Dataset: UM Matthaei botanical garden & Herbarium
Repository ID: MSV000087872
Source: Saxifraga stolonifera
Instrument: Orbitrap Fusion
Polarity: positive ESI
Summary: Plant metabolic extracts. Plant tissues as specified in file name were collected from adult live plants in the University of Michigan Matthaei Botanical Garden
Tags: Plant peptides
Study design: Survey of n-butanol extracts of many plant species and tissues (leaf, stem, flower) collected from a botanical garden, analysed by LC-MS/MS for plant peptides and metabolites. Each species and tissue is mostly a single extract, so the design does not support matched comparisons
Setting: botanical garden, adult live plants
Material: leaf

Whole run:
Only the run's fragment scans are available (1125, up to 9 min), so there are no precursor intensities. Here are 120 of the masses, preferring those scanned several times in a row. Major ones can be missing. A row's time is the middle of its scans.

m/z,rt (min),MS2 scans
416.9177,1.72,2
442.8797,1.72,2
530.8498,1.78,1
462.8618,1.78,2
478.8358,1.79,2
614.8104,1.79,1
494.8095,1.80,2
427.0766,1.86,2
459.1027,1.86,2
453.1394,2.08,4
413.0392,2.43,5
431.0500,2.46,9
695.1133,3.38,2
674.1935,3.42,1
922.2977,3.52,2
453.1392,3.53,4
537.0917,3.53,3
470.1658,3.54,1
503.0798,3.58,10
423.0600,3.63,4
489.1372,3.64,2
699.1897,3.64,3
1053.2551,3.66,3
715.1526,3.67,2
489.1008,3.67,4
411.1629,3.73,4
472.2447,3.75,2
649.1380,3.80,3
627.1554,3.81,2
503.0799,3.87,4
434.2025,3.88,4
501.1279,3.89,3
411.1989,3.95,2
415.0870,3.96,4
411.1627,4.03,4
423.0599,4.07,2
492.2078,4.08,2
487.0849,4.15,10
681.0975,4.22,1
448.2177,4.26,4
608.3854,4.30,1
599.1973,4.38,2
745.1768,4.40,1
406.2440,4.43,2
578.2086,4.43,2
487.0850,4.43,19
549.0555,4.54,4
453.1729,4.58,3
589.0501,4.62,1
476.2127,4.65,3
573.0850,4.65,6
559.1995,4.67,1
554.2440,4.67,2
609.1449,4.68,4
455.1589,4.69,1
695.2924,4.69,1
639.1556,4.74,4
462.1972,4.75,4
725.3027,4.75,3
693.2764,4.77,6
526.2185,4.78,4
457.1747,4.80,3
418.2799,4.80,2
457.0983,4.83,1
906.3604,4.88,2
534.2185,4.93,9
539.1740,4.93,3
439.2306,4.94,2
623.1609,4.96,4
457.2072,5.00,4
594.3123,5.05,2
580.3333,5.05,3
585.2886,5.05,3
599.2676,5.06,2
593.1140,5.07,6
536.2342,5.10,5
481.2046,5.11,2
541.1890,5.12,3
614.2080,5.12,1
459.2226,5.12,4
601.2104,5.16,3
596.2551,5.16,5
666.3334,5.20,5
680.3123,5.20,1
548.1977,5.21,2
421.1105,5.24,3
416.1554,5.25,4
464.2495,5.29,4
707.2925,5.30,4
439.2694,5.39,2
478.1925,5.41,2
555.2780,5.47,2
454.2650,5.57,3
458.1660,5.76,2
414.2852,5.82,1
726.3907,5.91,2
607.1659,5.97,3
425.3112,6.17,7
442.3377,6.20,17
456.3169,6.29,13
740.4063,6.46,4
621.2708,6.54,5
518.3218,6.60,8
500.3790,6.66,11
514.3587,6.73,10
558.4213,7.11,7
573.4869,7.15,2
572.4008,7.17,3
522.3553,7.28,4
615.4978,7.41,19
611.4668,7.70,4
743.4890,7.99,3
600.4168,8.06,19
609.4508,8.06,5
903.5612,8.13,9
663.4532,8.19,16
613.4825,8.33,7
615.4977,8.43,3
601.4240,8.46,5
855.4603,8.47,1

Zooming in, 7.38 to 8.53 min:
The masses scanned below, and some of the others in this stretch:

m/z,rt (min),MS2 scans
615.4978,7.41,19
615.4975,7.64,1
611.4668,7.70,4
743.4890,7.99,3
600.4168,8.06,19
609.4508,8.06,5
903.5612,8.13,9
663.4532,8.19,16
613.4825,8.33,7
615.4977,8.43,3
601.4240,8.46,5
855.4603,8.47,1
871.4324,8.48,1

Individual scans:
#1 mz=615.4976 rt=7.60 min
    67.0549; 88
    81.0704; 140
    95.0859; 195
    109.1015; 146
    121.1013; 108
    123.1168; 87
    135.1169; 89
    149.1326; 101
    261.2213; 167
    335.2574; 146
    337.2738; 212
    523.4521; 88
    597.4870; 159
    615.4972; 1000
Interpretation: Ion formula C39H67O5+; adduct and structure open. Likely class: Glycerolipids.
Fragment ions: 615.4972 = C39H67O5+ precursor; 597.4870 = C39H65O4+; 523.4521 = C36H59O2+; 337.2738 = C21H37O3+; 261.2213 = C18H29O+; 149.1326 = C11H17+; 135.1169 = C10H15+; 123.1168 = C9H15+; 121.1013 = C9H13+; 109.1015 = C8H13+; 95.0859 = C7H11+; 81.0704 = C6H9+; 67.0549 = C5H7+

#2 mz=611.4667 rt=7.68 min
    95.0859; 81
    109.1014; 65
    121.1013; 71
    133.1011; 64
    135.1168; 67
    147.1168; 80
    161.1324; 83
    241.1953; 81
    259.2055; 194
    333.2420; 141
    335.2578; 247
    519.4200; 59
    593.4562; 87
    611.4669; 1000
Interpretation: Ion formula C39H63O5+; adduct and structure open.
Fragment ions: 611.4669 = C39H63O5+ precursor; 593.4562 = C39H61O4+; 519.4200 = C36H55O2+; 335.2578 = C21H35O3+; 333.2420 = C21H33O3+; 259.2055 = C18H27O+; 241.1953 = C18H25+; 161.1324 = C12H17+; 147.1168 = C11H15+; 135.1168 = C10H15+; 133.1011 = C10H13+; 121.1013 = C9H13+; 109.1014 = C8H13+; 95.0859 = C7H11+

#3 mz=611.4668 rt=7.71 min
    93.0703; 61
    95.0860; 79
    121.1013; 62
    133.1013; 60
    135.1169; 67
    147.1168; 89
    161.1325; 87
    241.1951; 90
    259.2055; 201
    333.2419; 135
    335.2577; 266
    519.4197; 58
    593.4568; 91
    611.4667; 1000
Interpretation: Ion formula C39H63O5+; adduct and structure open.
Fragment ions: 611.4667 = C39H63O5+ precursor; 593.4568 = C39H61O4+; 519.4197 = C36H55O2+; 335.2577 = C21H35O3+; 259.2055 = C18H27O+; 241.1951 = C18H25+; 161.1325 = C12H17+; 147.1168 = C11H15+; 135.1169 = C10H15+; 133.1013 = C10H13+; 121.1013 = C9H13+; 95.0860 = C7H11+; 93.0703 = C7H9+

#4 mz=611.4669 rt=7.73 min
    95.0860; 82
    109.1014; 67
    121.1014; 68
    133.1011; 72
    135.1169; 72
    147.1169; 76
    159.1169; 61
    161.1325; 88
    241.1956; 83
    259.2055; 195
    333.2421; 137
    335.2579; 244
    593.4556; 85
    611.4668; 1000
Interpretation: Ion formula C39H63O5+; adduct and structure open.
Fragment ions: 611.4668 = C39H63O5+ precursor; 593.4556 = C39H61O4+; 335.2579 = C21H35O3+; 333.2421 = C21H33O3+; 259.2055 = C18H27O+; 241.1956 = C18H25+; 161.1325 = C12H17+; 159.1169 = C12H15+; 147.1169 = C11H15+; 135.1169 = C10H15+; 133.1011 = C10H13+; 121.1014 = C9H13+; 109.1014 = C8H13+; 95.0860 = C7H11+

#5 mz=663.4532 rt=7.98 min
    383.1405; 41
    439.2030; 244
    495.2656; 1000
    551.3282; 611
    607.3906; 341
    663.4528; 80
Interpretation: Neutral formula C42H63O4P ([M+H]+); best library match Tris(2,4-di-tert-butylphenyl)phosphate, SMILES CC(C)(C)c1ccc(OP(=O)(Oc2ccc(C(C)(C)C)cc2C(C)(C)C)Oc2ccc(C(C)(C)C)cc2C(C)(C)C)c(C(C)(C)C)c1. (Organic acids and derivatives > Organic phosphoric acids and derivatives).
Fragment ions: 663.4528 = C42H64O4P+ precursor; 607.3906 = C38H56O4P+; 551.3282 = C34H48O4P+; 495.2656 = C30H40O4P+; 439.2030 = C26H32O4P+; 383.1405 = C22H24O4P+

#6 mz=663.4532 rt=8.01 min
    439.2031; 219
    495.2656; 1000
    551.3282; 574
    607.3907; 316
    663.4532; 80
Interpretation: Putatively Tris(2,4-di-tert-butylphenyl)phosphate (C42H63O4P, [M+H]+): CC(C)(C)c1ccc(OP(=O)(Oc2ccc(C(C)(C)C)cc2C(C)(C)C)Oc2ccc(C(C)(C)C)cc2C(C)(C)C)c(C(C)(C)C)c1. Belongs to Organic acids and derivatives / Organic phosphoric acids and derivatives.
Fragment ions: 663.4532 = C42H64O4P+ precursor; 607.3907 = C38H56O4P+; 551.3282 = C34H48O4P+; 495.2656 = C30H40O4P+; 439.2031 = C26H32O4P+

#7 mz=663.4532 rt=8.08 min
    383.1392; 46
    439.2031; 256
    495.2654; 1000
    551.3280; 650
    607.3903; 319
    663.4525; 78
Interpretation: C42H63O4P, seen as [M+H]+. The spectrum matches Tris(2,4-di-tert-butylphenyl)phosphate, CC(C)(C)c1ccc(OP(=O)(Oc2ccc(C(C)(C)C)cc2C(C)(C)C)Oc2ccc(C(C)(C)C)cc2C(C)(C)C)c(C(C)(C)C)c1 (MSI level 2). Class: Organic acids and derivatives / Organic phosphoric acids and derivatives.
Fragment ions: 663.4525 = C42H64O4P+ precursor; 607.3903 = C38H56O4P+; 551.3280 = C34H48O4P+; 495.2654 = C30H40O4P+; 439.2031 = C26H32O4P+

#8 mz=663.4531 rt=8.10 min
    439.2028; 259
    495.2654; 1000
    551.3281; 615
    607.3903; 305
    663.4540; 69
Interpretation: Tris(2,4-di-tert-butylphenyl)phosphate, C42H63O4P, [M+H]+, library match (level 2). SMILES P(=O)(Oc1ccc(C(C)(C)C)cc1C(C)(C)C)(Oc1ccc(C(C)(C)C)cc1C(C)(C)C)Oc1ccc(C(C)(C)C)cc1C(C)(C)C. Compound class: Organic acids and derivatives / Organic phosphoric acids and derivatives.
Fragment ions: 663.4540 = C42H64O4P+ precursor; 607.3903 = C38H56O4P+; 551.3281 = C34H48O4P+; 495.2654 = C30H40O4P+; 439.2028 = C26H32O4P+

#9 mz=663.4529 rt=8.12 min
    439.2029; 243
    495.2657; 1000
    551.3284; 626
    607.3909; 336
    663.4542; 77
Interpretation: Putatively Tris(2,4-di-tert-butylphenyl)phosphate (C42H63O4P, [M+H]+): CC(C)(C)c1ccc(OP(=O)(Oc2ccc(C(C)(C)C)cc2C(C)(C)C)Oc2ccc(C(C)(C)C)cc2C(C)(C)C)c(C(C)(C)C)c1. Class: Organic acids and derivatives / Organic phosphoric acids and derivatives.
Fragment ions: 663.4542 = C42H64O4P+ precursor; 607.3909 = C38H56O4P+; 551.3284 = C34H48O4P+; 495.2657 = C30H40O4P+; 439.2029 = C26H32O4P+

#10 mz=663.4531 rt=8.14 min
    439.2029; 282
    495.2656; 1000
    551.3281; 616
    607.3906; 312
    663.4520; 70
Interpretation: Tris(2,4-di-tert-butylphenyl)phosphate, C42H63O4P, [M+H]+, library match (level 2). SMILES CC(C)(C)c1ccc(OP(=O)(Oc2ccc(C(C)(C)C)cc2C(C)(C)C)Oc2ccc(C(C)(C)C)cc2C(C)(C)C)c(C(C)(C)C)c1. Belongs to Organic acids and derivatives / Organic phosphoric acids and derivatives.
Fragment ions: 663.4520 = C42H64O4P+ precursor; 607.3906 = C38H56O4P+; 551.3281 = C34H48O4P+; 495.2656 = C30H40O4P+; 439.2029 = C26H32O4P+

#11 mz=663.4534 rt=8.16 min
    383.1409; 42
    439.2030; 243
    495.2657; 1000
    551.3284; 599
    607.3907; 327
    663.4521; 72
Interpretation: [M+H]+, C42H63O4P, CC(C)(C)c1ccc(OP(=O)(Oc2ccc(C(C)(C)C)cc2C(C)(C)C)Oc2ccc(C(C)(C)C)cc2C(C)(C)C)c(C(C)(C)C)c1, Tris(2,4-di-tert-butylphenyl)phosphate [level 2]. Class: Organic phosphoric acids and derivatives.
Fragment ions: 663.4521 = C42H64O4P+ precursor; 607.3907 = C38H56O4P+; 551.3284 = C34H48O4P+; 495.2657 = C30H40O4P+; 439.2030 = C26H32O4P+; 383.1409 = C22H24O4P+

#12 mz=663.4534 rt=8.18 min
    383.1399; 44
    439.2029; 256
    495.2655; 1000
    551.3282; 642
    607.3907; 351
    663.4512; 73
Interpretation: [M+H]+ of Tris(2,4-di-tert-butylphenyl)phosphate (C42H63O4P); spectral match. CC(C)(C)c1ccc(OP(=O)(Oc2ccc(C(C)(C)C)cc2C(C)(C)C)Oc2ccc(C(C)(C)C)cc2C(C)(C)C)c(C(C)(C)C)c1. Compound class: Organic acids and derivatives > Organic phosphoric acids and derivatives.
Fragment ions: 663.4512 = C42H64O4P+ precursor; 607.3907 = C38H56O4P+; 551.3282 = C34H48O4P+; 495.2655 = C30H40O4P+; 439.2029 = C26H32O4P+

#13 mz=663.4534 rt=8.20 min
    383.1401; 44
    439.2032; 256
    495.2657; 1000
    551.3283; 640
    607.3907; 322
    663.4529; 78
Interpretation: Neutral formula C42H63O4P ([M+H]+); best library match Tris(2,4-di-tert-butylphenyl)phosphate, SMILES CC(C)(C)c1ccc(OP(=O)(Oc2ccc(C(C)(C)C)cc2C(C)(C)C)Oc2ccc(C(C)(C)C)cc2C(C)(C)C)c(C(C)(C)C)c1. Belongs to Organic acids and derivatives / Organic phosphoric acids and derivatives.
Fragment ions: 663.4529 = C42H64O4P+ precursor; 607.3907 = C38H56O4P+; 551.3283 = C34H48O4P+; 495.2657 = C30H40O4P+; 439.2032 = C26H32O4P+; 383.1401 = C22H24O4P+

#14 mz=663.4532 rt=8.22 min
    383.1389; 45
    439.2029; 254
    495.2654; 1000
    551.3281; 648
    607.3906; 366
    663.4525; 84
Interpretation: [M+H]+, C42H63O4P, CC(C)(C)c1ccc(OP(=O)(Oc2ccc(C(C)(C)C)cc2C(C)(C)C)Oc2ccc(C(C)(C)C)cc2C(C)(C)C)c(C(C)(C)C)c1, Tris(2,4-di-tert-butylphenyl)phosphate [level 2]. Belongs to Organic acids and derivatives > Organic phosphoric acids and derivatives.
Fragment ions: 663.4525 = C42H64O4P+ precursor; 607.3906 = C38H56O4P+; 551.3281 = C34H48O4P+; 495.2654 = C30H40O4P+; 439.2029 = C26H32O4P+

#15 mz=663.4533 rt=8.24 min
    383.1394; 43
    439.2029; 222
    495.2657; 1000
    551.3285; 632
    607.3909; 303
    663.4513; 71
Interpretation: [M+H]+, C42H63O4P, CC(C)(C)c1ccc(OP(=O)(Oc2ccc(C(C)(C)C)cc2C(C)(C)C)Oc2ccc(C(C)(C)C)cc2C(C)(C)C)c(C(C)(C)C)c1, Tris(2,4-di-tert-butylphenyl)phosphate [level 2]. Class: Organic acids and derivatives / Organic phosphoric acids and derivatives.
Fragment ions: 663.4513 = C42H64O4P+ precursor; 607.3909 = C38H56O4P+; 551.3285 = C34H48O4P+; 495.2657 = C30H40O4P+; 439.2029 = C26H32O4P+

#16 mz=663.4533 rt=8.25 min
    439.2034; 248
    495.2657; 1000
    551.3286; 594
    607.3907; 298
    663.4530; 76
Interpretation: C42H63O4P, seen as [M+H]+. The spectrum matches Tris(2,4-di-tert-butylphenyl)phosphate, CC(C)(C)c1ccc(OP(=O)(Oc2ccc(C(C)(C)C)cc2C(C)(C)C)Oc2ccc(C(C)(C)C)cc2C(C)(C)C)c(C(C)(C)C)c1 (MSI level 2). Compound class: Organic acids and derivatives / Organic phosphoric acids and derivatives.
Fragment ions: 663.4530 = C42H64O4P+ precursor; 607.3907 = C38H56O4P+; 551.3286 = C34H48O4P+; 495.2657 = C30H40O4P+; 439.2034 = C26H32O4P+

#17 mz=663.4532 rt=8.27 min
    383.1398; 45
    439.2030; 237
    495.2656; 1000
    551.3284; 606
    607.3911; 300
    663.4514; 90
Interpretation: [M+H]+, C42H63O4P, CC(C)(C)c1ccc(OP(=O)(Oc2ccc(C(C)(C)C)cc2C(C)(C)C)Oc2ccc(C(C)(C)C)cc2C(C)(C)C)c(C(C)(C)C)c1, Tris(2,4-di-tert-butylphenyl)phosphate [level 2]. Belongs to Organic acids and derivatives > Organic phosphoric acids and derivatives.
Fragment ions: 663.4514 = C42H64O4P+ precursor; 607.3911 = C38H56O4P+; 551.3284 = C34H48O4P+; 495.2656 = C30H40O4P+; 439.2030 = C26H32O4P+

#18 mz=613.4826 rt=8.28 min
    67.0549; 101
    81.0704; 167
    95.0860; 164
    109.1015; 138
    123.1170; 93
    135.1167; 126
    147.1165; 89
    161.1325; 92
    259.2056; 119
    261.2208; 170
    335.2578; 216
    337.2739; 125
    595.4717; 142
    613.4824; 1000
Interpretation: Ion C39H65O5+, likely [M+H]+ of C39H64O5; structure open. Likely class: Glycerolipids.
Fragment ions: 613.4824 = C39H65O5+ precursor; 595.4717 = C39H63O4+; 337.2739 = C21H37O3+; 335.2578 = C21H35O3+; 261.2208 = C18H29O+; 259.2056 = C18H27O+; 161.1325 = C12H17+; 147.1165 = C11H15+; 135.1167 = C10H15+; 123.1170 = C9H15+; 109.1015 = C8H13+; 95.0860 = C7H11+; 81.0704 = C6H9+; 67.0549 = C5H7+

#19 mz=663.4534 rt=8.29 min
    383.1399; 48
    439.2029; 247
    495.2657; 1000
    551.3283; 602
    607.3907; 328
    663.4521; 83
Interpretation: Tris(2,4-di-tert-butylphenyl)phosphate, C42H63O4P, [M+H]+, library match (level 2). SMILES CC(C)(C)c1ccc(OP(=O)(Oc2ccc(C(C)(C)C)cc2C(C)(C)C)Oc2ccc(C(C)(C)C)cc2C(C)(C)C)c(C(C)(C)C)c1. Compound class: Organic phosphoric acids and derivatives.
Fragment ions: 663.4521 = C42H64O4P+ precursor; 607.3907 = C38H56O4P+; 551.3283 = C34H48O4P+; 495.2657 = C30H40O4P+; 439.2029 = C26H32O4P+

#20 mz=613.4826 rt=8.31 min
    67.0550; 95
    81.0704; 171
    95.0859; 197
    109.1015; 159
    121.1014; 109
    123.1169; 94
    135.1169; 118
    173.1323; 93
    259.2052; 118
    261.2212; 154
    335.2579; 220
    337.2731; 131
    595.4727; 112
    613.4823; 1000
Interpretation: Ion formula C39H65O5+; adduct and structure open. Likely class: Glycerolipids.
Fragment ions: 613.4823 = C39H65O5+ precursor; 595.4727 = C39H63O4+; 335.2579 = C21H35O3+; 261.2212 = C18H29O+; 259.2052 = C18H27O+; 173.1323 = C13H17+; 135.1169 = C10H15+; 123.1169 = C9H15+; 121.1014 = C9H13+; 109.1015 = C8H13+; 95.0859 = C7H11+; 81.0704 = C6H9+; 67.0550 = C5H7+

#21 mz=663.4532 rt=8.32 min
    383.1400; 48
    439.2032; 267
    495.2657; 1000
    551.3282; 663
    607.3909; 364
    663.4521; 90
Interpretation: Tris(2,4-di-tert-butylphenyl)phosphate, C42H63O4P, [M+H]+, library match (level 2). SMILES CC(C)(C)c1ccc(OP(=O)(Oc2ccc(C(C)(C)C)cc2C(C)(C)C)Oc2ccc(C(C)(C)C)cc2C(C)(C)C)c(C(C)(C)C)c1. Compound class: Organic phosphoric acids and derivatives.
Fragment ions: 663.4521 = C42H64O4P+ precursor; 607.3909 = C38H56O4P+; 551.3282 = C34H48O4P+; 495.2657 = C30H40O4P+; 439.2032 = C26H32O4P+

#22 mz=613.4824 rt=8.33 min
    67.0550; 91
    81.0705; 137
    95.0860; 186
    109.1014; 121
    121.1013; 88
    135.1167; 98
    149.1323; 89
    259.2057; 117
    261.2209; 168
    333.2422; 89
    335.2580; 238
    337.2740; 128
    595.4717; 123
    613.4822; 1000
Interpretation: Ion formula C39H65O5+; adduct and structure open. Likely class: Glycerolipids.
Fragment ions: 613.4822 = C39H65O5+ precursor; 595.4717 = C39H63O4+; 337.2740 = C21H37O3+; 335.2580 = C21H35O3+; 333.2422 = C21H33O3+; 261.2209 = C18H29O+; 259.2057 = C18H27O+; 149.1323 = C11H17+; 135.1167 = C10H15+; 121.1013 = C9H13+; 109.1014 = C8H13+; 95.0860 = C7H11+; 81.0705 = C6H9+; 67.0550 = C5H7+

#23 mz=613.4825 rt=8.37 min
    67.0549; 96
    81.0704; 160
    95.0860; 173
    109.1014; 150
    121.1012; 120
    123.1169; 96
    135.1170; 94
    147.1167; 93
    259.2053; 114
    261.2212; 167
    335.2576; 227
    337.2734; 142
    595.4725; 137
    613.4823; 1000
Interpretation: Ion formula C39H65O5+; adduct and structure open. Likely class: Glycerolipids.
Fragment ions: 613.4823 = C39H65O5+ precursor; 595.4725 = C39H63O4+; 337.2734 = C21H37O3+; 335.2576 = C21H35O3+; 261.2212 = C18H29O+; 259.2053 = C18H27O+; 147.1167 = C11H15+; 135.1170 = C10H15+; 123.1169 = C9H15+; 121.1012 = C9H13+; 109.1014 = C8H13+; 95.0860 = C7H11+; 81.0704 = C6H9+; 67.0549 = C5H7+

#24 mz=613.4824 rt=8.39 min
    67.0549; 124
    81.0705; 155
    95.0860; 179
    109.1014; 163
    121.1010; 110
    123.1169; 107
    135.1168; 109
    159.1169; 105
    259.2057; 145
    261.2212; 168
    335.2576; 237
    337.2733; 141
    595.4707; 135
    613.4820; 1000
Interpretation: Ion formula C39H65O5+; adduct and structure open. Likely class: Glycerolipids.
Fragment ions: 613.4820 = C39H65O5+ precursor; 337.2733 = C21H37O3+; 335.2576 = C21H35O3+; 261.2212 = C18H29O+; 259.2057 = C18H27O+; 159.1169 = C12H15+; 135.1168 = C10H15+; 123.1169 = C9H15+; 121.1010 = C9H13+; 109.1014 = C8H13+; 95.0860 = C7H11+; 81.0705 = C6H9+; 67.0549 = C5H7+

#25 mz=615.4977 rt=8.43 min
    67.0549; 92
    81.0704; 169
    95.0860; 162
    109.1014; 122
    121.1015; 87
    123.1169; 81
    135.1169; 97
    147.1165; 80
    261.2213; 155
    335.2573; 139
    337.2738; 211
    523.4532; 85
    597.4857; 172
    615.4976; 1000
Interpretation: Ion C39H67O5+, likely [M+H]+ of C39H66O5; structure open. Likely class: Glycerolipids.
Fragment ions: 615.4976 = C39H67O5+ precursor; 523.4532 = C36H59O2+; 337.2738 = C21H37O3+; 261.2213 = C18H29O+; 147.1165 = C11H15+; 135.1169 = C10H15+; 123.1169 = C9H15+; 121.1015 = C9H13+; 109.1014 = C8H13+; 95.0860 = C7H11+; 81.0704 = C6H9+; 67.0549 = C5H7+

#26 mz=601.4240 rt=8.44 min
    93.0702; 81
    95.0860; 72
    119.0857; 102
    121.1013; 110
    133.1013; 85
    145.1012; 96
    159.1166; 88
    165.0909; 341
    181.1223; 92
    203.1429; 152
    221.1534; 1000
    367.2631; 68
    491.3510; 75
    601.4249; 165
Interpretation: Ion formula C40H57O4+; adduct and structure open. Likely class: Prenol lipids.
Fragment ions: 601.4249 = C40H57O4+ precursor; 367.2631 = C25H35O2+; 221.1534 = C14H21O2+; 203.1429 = C14H19O+; 181.1223 = C11H17O2+; 165.0909 = C10H13O2+; 159.1166 = C12H15+; 145.1012 = C11H13+; 133.1013 = C10H13+; 121.1013 = C9H13+; 119.0857 = C9H11+; 95.0860 = C7H11+; 93.0702 = C7H9+

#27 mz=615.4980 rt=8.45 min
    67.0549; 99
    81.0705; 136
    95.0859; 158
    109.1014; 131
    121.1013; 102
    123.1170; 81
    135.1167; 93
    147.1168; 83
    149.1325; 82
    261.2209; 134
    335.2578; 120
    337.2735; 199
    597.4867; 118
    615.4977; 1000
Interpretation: Ion formula C39H67O5+; adduct and structure open. Likely class: Glycerolipids.
Fragment ions: 615.4977 = C39H67O5+ precursor; 337.2735 = C21H37O3+; 335.2578 = C21H35O3+; 261.2209 = C18H29O+; 149.1325 = C11H17+; 147.1168 = C11H15+; 135.1167 = C10H15+; 123.1170 = C9H15+; 121.1013 = C9H13+; 109.1014 = C8H13+; 95.0859 = C7H11+; 81.0705 = C6H9+; 67.0549 = C5H7+

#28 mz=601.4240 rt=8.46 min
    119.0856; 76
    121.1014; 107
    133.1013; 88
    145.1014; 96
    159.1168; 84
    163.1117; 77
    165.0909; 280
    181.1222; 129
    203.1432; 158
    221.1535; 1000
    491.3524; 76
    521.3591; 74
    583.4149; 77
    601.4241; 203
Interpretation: Ion formula C40H57O4+; adduct and structure open. Likely class: Prenol lipids.
Fragment ions: 601.4241 = C40H57O4+ precursor; 583.4149 = C40H55O3+; 491.3524 = C33H47O3+; 221.1535 = C14H21O2+; 203.1432 = C14H19O+; 181.1222 = C11H17O2+; 165.0909 = C10H13O2+; 163.1117 = C11H15O+; 159.1168 = C12H15+; 145.1014 = C11H13+; 133.1013 = C10H13+; 121.1014 = C9H13+; 119.0856 = C9H11+

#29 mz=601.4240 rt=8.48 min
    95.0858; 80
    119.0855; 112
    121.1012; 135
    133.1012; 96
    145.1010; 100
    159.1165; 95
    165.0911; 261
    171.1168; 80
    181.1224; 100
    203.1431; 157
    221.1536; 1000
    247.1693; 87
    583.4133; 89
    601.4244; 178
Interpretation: Ion formula C40H57O4+; adduct and structure open. Likely class: Prenol lipids.
Fragment ions: 601.4244 = C40H57O4+ precursor; 247.1693 = C16H23O2+; 221.1536 = C14H21O2+; 203.1431 = C14H19O+; 181.1224 = C11H17O2+; 171.1168 = C13H15+; 165.0911 = C10H13O2+; 159.1165 = C12H15+; 145.1010 = C11H13+; 133.1012 = C10H13+; 121.1012 = C9H13+; 119.0855 = C9H11+; 95.0858 = C7H11+

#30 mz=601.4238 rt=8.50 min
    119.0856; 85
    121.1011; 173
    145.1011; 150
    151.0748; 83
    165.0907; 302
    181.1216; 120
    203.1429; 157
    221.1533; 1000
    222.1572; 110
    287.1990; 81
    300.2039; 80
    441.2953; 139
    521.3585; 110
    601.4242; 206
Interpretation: Ion formula C40H57O4+; adduct and structure open. Likely class: Prenol lipids.
Fragment ions: 601.4242 = C40H57O4+ precursor; 221.1533 = C14H21O2+; 203.1429 = C14H19O+; 165.0907 = C10H13O2+; 151.0748 = C9H11O2+; 145.1011 = C11H13+; 121.1011 = C9H13+; 119.0856 = C9H11+

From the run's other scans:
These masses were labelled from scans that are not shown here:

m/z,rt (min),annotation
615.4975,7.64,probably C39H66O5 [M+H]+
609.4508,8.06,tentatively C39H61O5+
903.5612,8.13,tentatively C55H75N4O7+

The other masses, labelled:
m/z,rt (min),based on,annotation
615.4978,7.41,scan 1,C39H67O5+
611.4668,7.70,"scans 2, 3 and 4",C39H63O5+
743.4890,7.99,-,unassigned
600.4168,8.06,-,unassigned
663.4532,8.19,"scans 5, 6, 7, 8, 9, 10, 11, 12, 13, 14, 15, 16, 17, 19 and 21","putatively Tris(2,4-di-tert-butylphenyl)phosphate, C42H63O4P [M+H]+, usually a lab contaminant"
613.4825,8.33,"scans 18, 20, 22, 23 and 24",probably C39H64O5 [M+H]+
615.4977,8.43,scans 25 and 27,probably C39H66O5 [M+H]+
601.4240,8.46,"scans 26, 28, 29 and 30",C40H57O4+
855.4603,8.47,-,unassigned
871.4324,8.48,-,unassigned